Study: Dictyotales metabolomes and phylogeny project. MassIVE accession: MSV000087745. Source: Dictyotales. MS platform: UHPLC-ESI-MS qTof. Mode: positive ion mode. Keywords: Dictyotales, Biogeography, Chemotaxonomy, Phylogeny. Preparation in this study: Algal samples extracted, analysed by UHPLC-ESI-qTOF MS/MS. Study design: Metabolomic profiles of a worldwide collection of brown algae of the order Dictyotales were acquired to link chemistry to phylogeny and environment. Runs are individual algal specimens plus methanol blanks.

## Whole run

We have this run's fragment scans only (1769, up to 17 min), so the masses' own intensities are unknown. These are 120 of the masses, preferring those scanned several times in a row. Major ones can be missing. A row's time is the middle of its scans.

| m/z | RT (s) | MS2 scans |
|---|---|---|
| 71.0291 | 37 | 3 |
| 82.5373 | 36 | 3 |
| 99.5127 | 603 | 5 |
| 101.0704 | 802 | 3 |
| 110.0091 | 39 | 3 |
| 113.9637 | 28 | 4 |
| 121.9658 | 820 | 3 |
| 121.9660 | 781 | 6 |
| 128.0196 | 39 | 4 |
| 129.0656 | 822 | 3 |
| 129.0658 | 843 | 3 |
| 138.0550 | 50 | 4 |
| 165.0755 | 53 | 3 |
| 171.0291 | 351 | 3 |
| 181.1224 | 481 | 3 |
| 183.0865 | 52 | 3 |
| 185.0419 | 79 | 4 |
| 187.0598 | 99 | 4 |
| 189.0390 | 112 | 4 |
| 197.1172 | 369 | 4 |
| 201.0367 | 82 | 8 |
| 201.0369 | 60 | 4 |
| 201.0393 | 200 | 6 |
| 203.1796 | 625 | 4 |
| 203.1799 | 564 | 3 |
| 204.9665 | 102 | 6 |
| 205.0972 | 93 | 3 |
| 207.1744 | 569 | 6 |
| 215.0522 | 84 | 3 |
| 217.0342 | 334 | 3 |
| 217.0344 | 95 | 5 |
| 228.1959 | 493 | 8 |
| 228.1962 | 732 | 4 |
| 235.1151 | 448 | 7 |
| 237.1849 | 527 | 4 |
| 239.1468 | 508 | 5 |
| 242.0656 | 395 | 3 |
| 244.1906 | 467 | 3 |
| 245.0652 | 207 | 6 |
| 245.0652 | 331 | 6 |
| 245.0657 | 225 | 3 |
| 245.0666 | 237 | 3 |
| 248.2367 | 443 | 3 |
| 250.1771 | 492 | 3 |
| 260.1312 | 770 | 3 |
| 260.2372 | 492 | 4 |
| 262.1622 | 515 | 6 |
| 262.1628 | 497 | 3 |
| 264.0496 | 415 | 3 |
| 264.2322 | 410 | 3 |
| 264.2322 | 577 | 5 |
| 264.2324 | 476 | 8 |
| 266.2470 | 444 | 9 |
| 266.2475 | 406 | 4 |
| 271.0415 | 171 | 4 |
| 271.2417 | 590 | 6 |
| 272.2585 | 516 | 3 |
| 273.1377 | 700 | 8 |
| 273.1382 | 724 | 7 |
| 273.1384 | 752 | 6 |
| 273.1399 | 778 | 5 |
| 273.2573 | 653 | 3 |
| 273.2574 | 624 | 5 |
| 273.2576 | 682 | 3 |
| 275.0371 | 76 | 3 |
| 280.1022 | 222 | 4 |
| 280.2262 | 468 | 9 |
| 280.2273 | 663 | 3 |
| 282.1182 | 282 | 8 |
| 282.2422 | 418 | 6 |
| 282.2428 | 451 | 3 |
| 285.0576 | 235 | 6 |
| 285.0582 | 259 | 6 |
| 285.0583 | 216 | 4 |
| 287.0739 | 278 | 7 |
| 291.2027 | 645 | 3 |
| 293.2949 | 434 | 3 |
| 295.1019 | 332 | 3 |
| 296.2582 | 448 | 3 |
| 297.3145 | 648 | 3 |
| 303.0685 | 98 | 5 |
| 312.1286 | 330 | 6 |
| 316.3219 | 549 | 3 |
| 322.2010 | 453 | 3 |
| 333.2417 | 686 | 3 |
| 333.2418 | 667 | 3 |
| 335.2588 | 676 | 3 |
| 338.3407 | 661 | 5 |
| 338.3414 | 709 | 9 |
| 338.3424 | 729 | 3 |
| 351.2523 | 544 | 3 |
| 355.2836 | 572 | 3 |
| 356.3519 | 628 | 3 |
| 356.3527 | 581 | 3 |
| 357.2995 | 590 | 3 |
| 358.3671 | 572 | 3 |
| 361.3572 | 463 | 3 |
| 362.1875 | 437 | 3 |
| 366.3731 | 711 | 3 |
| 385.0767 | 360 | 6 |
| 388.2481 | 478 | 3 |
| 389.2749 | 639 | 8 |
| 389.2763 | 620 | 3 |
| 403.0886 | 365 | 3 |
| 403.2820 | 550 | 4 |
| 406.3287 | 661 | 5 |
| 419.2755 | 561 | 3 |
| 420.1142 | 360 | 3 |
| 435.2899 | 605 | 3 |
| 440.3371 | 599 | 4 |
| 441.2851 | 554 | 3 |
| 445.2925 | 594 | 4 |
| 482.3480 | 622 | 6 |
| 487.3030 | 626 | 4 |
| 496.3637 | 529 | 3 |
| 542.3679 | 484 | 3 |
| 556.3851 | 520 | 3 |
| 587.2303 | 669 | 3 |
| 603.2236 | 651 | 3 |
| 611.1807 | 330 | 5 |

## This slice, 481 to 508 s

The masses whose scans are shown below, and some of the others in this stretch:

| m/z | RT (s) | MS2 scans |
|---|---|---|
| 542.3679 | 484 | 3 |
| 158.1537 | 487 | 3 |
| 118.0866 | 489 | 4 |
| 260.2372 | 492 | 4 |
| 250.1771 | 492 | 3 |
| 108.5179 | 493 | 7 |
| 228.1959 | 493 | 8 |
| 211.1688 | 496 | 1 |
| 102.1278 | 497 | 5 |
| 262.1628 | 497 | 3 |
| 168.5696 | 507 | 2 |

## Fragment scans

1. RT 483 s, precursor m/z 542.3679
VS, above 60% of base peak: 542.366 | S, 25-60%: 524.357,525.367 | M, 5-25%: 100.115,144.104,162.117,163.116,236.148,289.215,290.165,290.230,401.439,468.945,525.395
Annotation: Best ion formula, uncertain: C29H52NO8+.
Annotated peaks:
m/z 542.366 precursor
m/z 525.367 C29H51NO7+•
m/z 524.357 C29H50NO7+ (H2O lost)
m/z 290.165 C21H22O+•
m/z 289.215 C19H29O2+
m/z 236.148 C10H22NO5+

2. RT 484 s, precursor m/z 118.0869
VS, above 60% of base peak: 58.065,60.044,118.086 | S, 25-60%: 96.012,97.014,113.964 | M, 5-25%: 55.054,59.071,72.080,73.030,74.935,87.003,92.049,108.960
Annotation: Losses from the precursor: CH2O2 to 72.080, C2H4O2 to 58.065. Fragments with one fitting formula: 72.080 C4H10N+, 60.044 C2H6NO+, 58.065 C3H8N+, 55.054 C4H7+. No formula scored well. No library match.

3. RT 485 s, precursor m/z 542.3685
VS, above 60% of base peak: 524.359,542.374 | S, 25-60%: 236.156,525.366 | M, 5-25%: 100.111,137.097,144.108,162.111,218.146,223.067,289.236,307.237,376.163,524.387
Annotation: Losses from the precursor: H2O to 524.359. Fragments with one fitting formula: 100.111 C6H14N+. No formula scored well. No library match.

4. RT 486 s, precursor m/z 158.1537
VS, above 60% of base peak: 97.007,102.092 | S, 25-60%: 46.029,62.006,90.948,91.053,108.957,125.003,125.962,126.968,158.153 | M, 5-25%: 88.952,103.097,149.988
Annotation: Best ion formula, uncertain: C9H20NO+. Some main peaks are unassigned, so the spectrum may be mixed.

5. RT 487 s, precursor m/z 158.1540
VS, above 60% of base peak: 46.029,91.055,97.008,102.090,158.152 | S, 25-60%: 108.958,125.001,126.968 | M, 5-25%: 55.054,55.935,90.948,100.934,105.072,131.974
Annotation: Losses from the precursor: C4H8 to 102.090. Fragments with one fitting formula: 55.054 C4H7+. No formula scored well. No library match.

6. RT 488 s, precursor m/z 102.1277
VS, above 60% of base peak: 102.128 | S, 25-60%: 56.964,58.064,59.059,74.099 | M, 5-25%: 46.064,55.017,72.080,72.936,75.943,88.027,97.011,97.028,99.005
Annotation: The ion is C6H16N+. A better scan would help confirm this.

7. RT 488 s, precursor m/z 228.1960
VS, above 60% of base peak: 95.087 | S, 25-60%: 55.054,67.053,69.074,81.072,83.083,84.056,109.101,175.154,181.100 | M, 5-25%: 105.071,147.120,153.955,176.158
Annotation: Best ion formula, uncertain: C13H26NO2+. Some main peaks are unassigned, so the spectrum may be mixed.

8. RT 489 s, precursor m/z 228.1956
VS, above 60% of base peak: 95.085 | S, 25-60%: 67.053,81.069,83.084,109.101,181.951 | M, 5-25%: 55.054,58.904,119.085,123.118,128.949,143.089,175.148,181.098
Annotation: The ion is C13H26NO2+.
Annotated peaks:
m/z 175.148 C13H19+ (2 H2O + NH3 lost)
m/z 119.085 C9H11+
m/z 109.101 C8H13+
m/z 95.085 C7H11+
m/z 81.069 C6H9+
m/z 67.053 C5H7+
m/z 55.054 C4H7+

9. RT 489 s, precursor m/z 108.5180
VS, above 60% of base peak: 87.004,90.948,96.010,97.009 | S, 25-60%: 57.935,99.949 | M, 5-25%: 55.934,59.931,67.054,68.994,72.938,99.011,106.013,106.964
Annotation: No formula scored well. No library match.

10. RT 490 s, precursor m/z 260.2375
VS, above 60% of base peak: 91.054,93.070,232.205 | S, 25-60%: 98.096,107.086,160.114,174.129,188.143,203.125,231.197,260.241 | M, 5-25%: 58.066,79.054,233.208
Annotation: Best ion formula, uncertain: C18H30N+.
Annotated peaks:
m/z 232.205 C16H26N+ (C2H4 lost)
m/z 231.197 C16H25N+•
m/z 188.143 C13H18N+ (C5H12 lost)
m/z 107.086 C8H11+
m/z 98.096 C6H12N+
m/z 93.070 C7H9+
m/z 91.054 C7H7+
m/z 79.054 C6H7+
m/z 58.066 C3H8N+

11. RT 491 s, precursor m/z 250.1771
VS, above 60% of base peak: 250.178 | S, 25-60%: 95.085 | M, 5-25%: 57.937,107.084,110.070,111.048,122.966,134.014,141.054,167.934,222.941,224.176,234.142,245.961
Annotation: The ion is C13H25NNaO2+. This ion alone may not settle the call. Some main peaks are unassigned, so the spectrum may be mixed.

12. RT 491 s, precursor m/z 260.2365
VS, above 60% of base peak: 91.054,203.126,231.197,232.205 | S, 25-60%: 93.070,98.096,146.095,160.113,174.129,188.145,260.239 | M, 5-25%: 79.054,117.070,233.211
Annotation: Losses from the precursor: C2H4 to 232.205. Fragments with one fitting formula: 117.070 C9H9+, 98.096 C6H12N+, 93.070 C7H9+, 91.054 C7H7+, 79.054 C6H7+. Commonly read as 91.054 (benzyl or tropylium), though other structures fit. No formula scored well. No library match.

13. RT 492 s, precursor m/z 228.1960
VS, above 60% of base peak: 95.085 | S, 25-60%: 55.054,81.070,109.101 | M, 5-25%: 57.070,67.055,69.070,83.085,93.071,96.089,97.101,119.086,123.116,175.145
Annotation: The ion is C13H26NO2+.
Annotated peaks:
m/z 109.101 C8H13+
m/z 97.101 C7H13+
m/z 95.085 C7H11+
m/z 83.085 C6H11+
m/z 81.070 C6H9+
m/z 69.070 C5H9+
m/z 67.055 C5H7+
m/z 57.070 C4H9+
m/z 55.054 C4H7+

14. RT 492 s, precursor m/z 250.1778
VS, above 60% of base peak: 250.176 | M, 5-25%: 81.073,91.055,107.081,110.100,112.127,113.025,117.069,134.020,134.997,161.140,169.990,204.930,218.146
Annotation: The ion is C13H25NNaO2+. This ion alone may not settle the call. Some main peaks are unassigned, so the spectrum may be mixed.

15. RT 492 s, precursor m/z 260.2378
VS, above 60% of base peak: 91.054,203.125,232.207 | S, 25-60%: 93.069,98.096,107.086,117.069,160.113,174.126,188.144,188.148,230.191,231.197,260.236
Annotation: Best ion formula, uncertain: C18H30N+.

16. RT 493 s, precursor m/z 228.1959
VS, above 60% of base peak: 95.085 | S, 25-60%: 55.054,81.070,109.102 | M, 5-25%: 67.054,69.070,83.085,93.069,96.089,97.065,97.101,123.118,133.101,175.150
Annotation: The ion is C13H26NO2+.
Annotated peaks:
m/z 133.101 C10H13+
m/z 109.102 C8H13+
m/z 97.101 C7H13+
m/z 97.065 C6H9O+
m/z 95.085 C7H11+
m/z 93.069 C7H9+
m/z 83.085 C6H11+
m/z 81.070 C6H9+
m/z 69.070 C5H9+
m/z 67.054 C5H7+
m/z 55.054 C4H7+

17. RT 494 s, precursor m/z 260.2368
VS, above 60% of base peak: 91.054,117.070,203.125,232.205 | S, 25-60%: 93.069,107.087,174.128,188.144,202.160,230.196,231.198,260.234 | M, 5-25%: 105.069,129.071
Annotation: Best ion formula, uncertain: C18H30N+.

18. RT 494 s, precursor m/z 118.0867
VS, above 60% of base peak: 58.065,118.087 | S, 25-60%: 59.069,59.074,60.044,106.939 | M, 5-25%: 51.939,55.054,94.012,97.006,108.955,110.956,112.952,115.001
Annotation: The ion is C5H12NO2+. A better scan would help confirm this.

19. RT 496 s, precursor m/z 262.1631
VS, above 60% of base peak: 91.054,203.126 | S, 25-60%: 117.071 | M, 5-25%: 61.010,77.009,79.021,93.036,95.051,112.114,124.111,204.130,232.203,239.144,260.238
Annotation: Fragments with one fitting formula: 124.111 C8H14N+, 91.054 C7H7+. Commonly read as 91.054 (benzyl or tropylium), though other structures fit. No formula scored well. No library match.

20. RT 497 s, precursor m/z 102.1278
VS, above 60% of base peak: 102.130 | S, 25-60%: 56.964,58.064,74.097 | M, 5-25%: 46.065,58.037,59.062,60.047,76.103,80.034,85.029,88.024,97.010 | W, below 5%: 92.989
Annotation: Losses from the precursor: C2H4 to 74.097, C4H8 to 46.065. Fragments with one fitting formula: 74.097 C4H12N+, 58.064 C3H8N+, 46.065 C2H8N+. No formula scored well. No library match.

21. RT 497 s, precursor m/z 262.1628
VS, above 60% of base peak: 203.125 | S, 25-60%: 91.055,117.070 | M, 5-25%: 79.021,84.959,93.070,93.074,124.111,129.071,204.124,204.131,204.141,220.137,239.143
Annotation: Fragments with one fitting formula: 117.070 C9H9+, 93.070 C7H9+, 91.055 C7H7+. Commonly read as 91.055 (benzyl or tropylium), though other structures fit. No formula scored well. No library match.

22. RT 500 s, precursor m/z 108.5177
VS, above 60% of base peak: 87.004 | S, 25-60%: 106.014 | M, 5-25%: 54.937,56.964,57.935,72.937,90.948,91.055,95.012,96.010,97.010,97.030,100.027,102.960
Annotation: No formula scored well. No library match.

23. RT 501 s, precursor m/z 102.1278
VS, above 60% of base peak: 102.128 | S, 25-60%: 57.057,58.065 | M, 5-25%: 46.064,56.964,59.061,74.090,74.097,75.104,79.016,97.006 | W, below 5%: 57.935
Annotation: Ion C6H16N+, likely [M+H]+ of C6H15N; structure open.

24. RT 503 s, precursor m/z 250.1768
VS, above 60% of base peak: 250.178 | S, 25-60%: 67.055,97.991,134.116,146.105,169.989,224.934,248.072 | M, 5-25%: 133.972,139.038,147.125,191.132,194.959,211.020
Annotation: Best ion formula, uncertain: C13H25NNaO2+. This ion alone may not settle the call. Some main peaks are unassigned, so the spectrum may be mixed.

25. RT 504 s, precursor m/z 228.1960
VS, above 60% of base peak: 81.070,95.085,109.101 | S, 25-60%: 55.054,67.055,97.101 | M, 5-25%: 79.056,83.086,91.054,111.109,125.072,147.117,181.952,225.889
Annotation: The ion is C13H26NO2+.
Annotated peaks:
m/z 147.117 C11H15+
m/z 109.101 C8H13+
m/z 97.101 C7H13+
m/z 95.085 C7H11+
m/z 91.054 C7H7+
m/z 83.086 C6H11+
m/z 81.070 C6H9+
m/z 67.055 C5H7+
m/z 55.054 C4H7+

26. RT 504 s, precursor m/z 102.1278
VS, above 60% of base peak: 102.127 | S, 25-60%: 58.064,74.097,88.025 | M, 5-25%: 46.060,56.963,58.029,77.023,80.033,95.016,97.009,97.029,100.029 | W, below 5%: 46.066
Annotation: [M+H]+ of C6H15N; best candidate, uncertain: Triethylamine, CCN(CC)CC.

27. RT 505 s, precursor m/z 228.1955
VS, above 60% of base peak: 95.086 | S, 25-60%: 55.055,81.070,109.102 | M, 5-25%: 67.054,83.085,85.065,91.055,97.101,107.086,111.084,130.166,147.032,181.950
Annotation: The ion is C13H26NO2+.
Annotated peaks:
m/z 109.102 C8H13+
m/z 97.101 C7H13+
m/z 95.086 C7H11+
m/z 91.055 C7H7+
m/z 85.065 C5H9O+
m/z 83.085 C6H11+
m/z 81.070 C6H9+
m/z 67.054 C5H7+
m/z 55.055 C4H7+

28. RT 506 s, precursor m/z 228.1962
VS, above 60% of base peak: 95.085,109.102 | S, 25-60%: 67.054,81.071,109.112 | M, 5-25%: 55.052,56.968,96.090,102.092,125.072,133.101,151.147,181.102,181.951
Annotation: Best ion formula, uncertain: C13H26NO2+.

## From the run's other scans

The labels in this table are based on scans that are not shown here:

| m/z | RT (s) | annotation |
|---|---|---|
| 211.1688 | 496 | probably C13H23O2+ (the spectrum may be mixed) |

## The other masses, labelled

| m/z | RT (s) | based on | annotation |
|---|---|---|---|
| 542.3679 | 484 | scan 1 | tentatively C29H52NO8+ |
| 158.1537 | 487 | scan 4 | tentatively C9H20NO+ (the spectrum may be mixed) |
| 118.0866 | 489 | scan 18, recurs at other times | probably C5H12NO2+ (perhaps background, or a peak's tail) |
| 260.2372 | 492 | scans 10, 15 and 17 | tentatively C18H30N+ |
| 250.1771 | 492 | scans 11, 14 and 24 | probably C13H25NNaO2+ (the spectrum may be mixed) |
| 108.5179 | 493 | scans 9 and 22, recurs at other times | unlabelled (perhaps background, or a peak's tail) |
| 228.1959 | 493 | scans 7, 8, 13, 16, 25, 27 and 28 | tentatively C13H26NO2+ (the spectrum may be mixed) |
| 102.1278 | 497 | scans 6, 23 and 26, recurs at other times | tentatively Triethylamine, C6H15N [M+H]+, usually a lab contaminant (perhaps background, or a peak's tail) |
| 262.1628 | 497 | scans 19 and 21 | unlabelled |
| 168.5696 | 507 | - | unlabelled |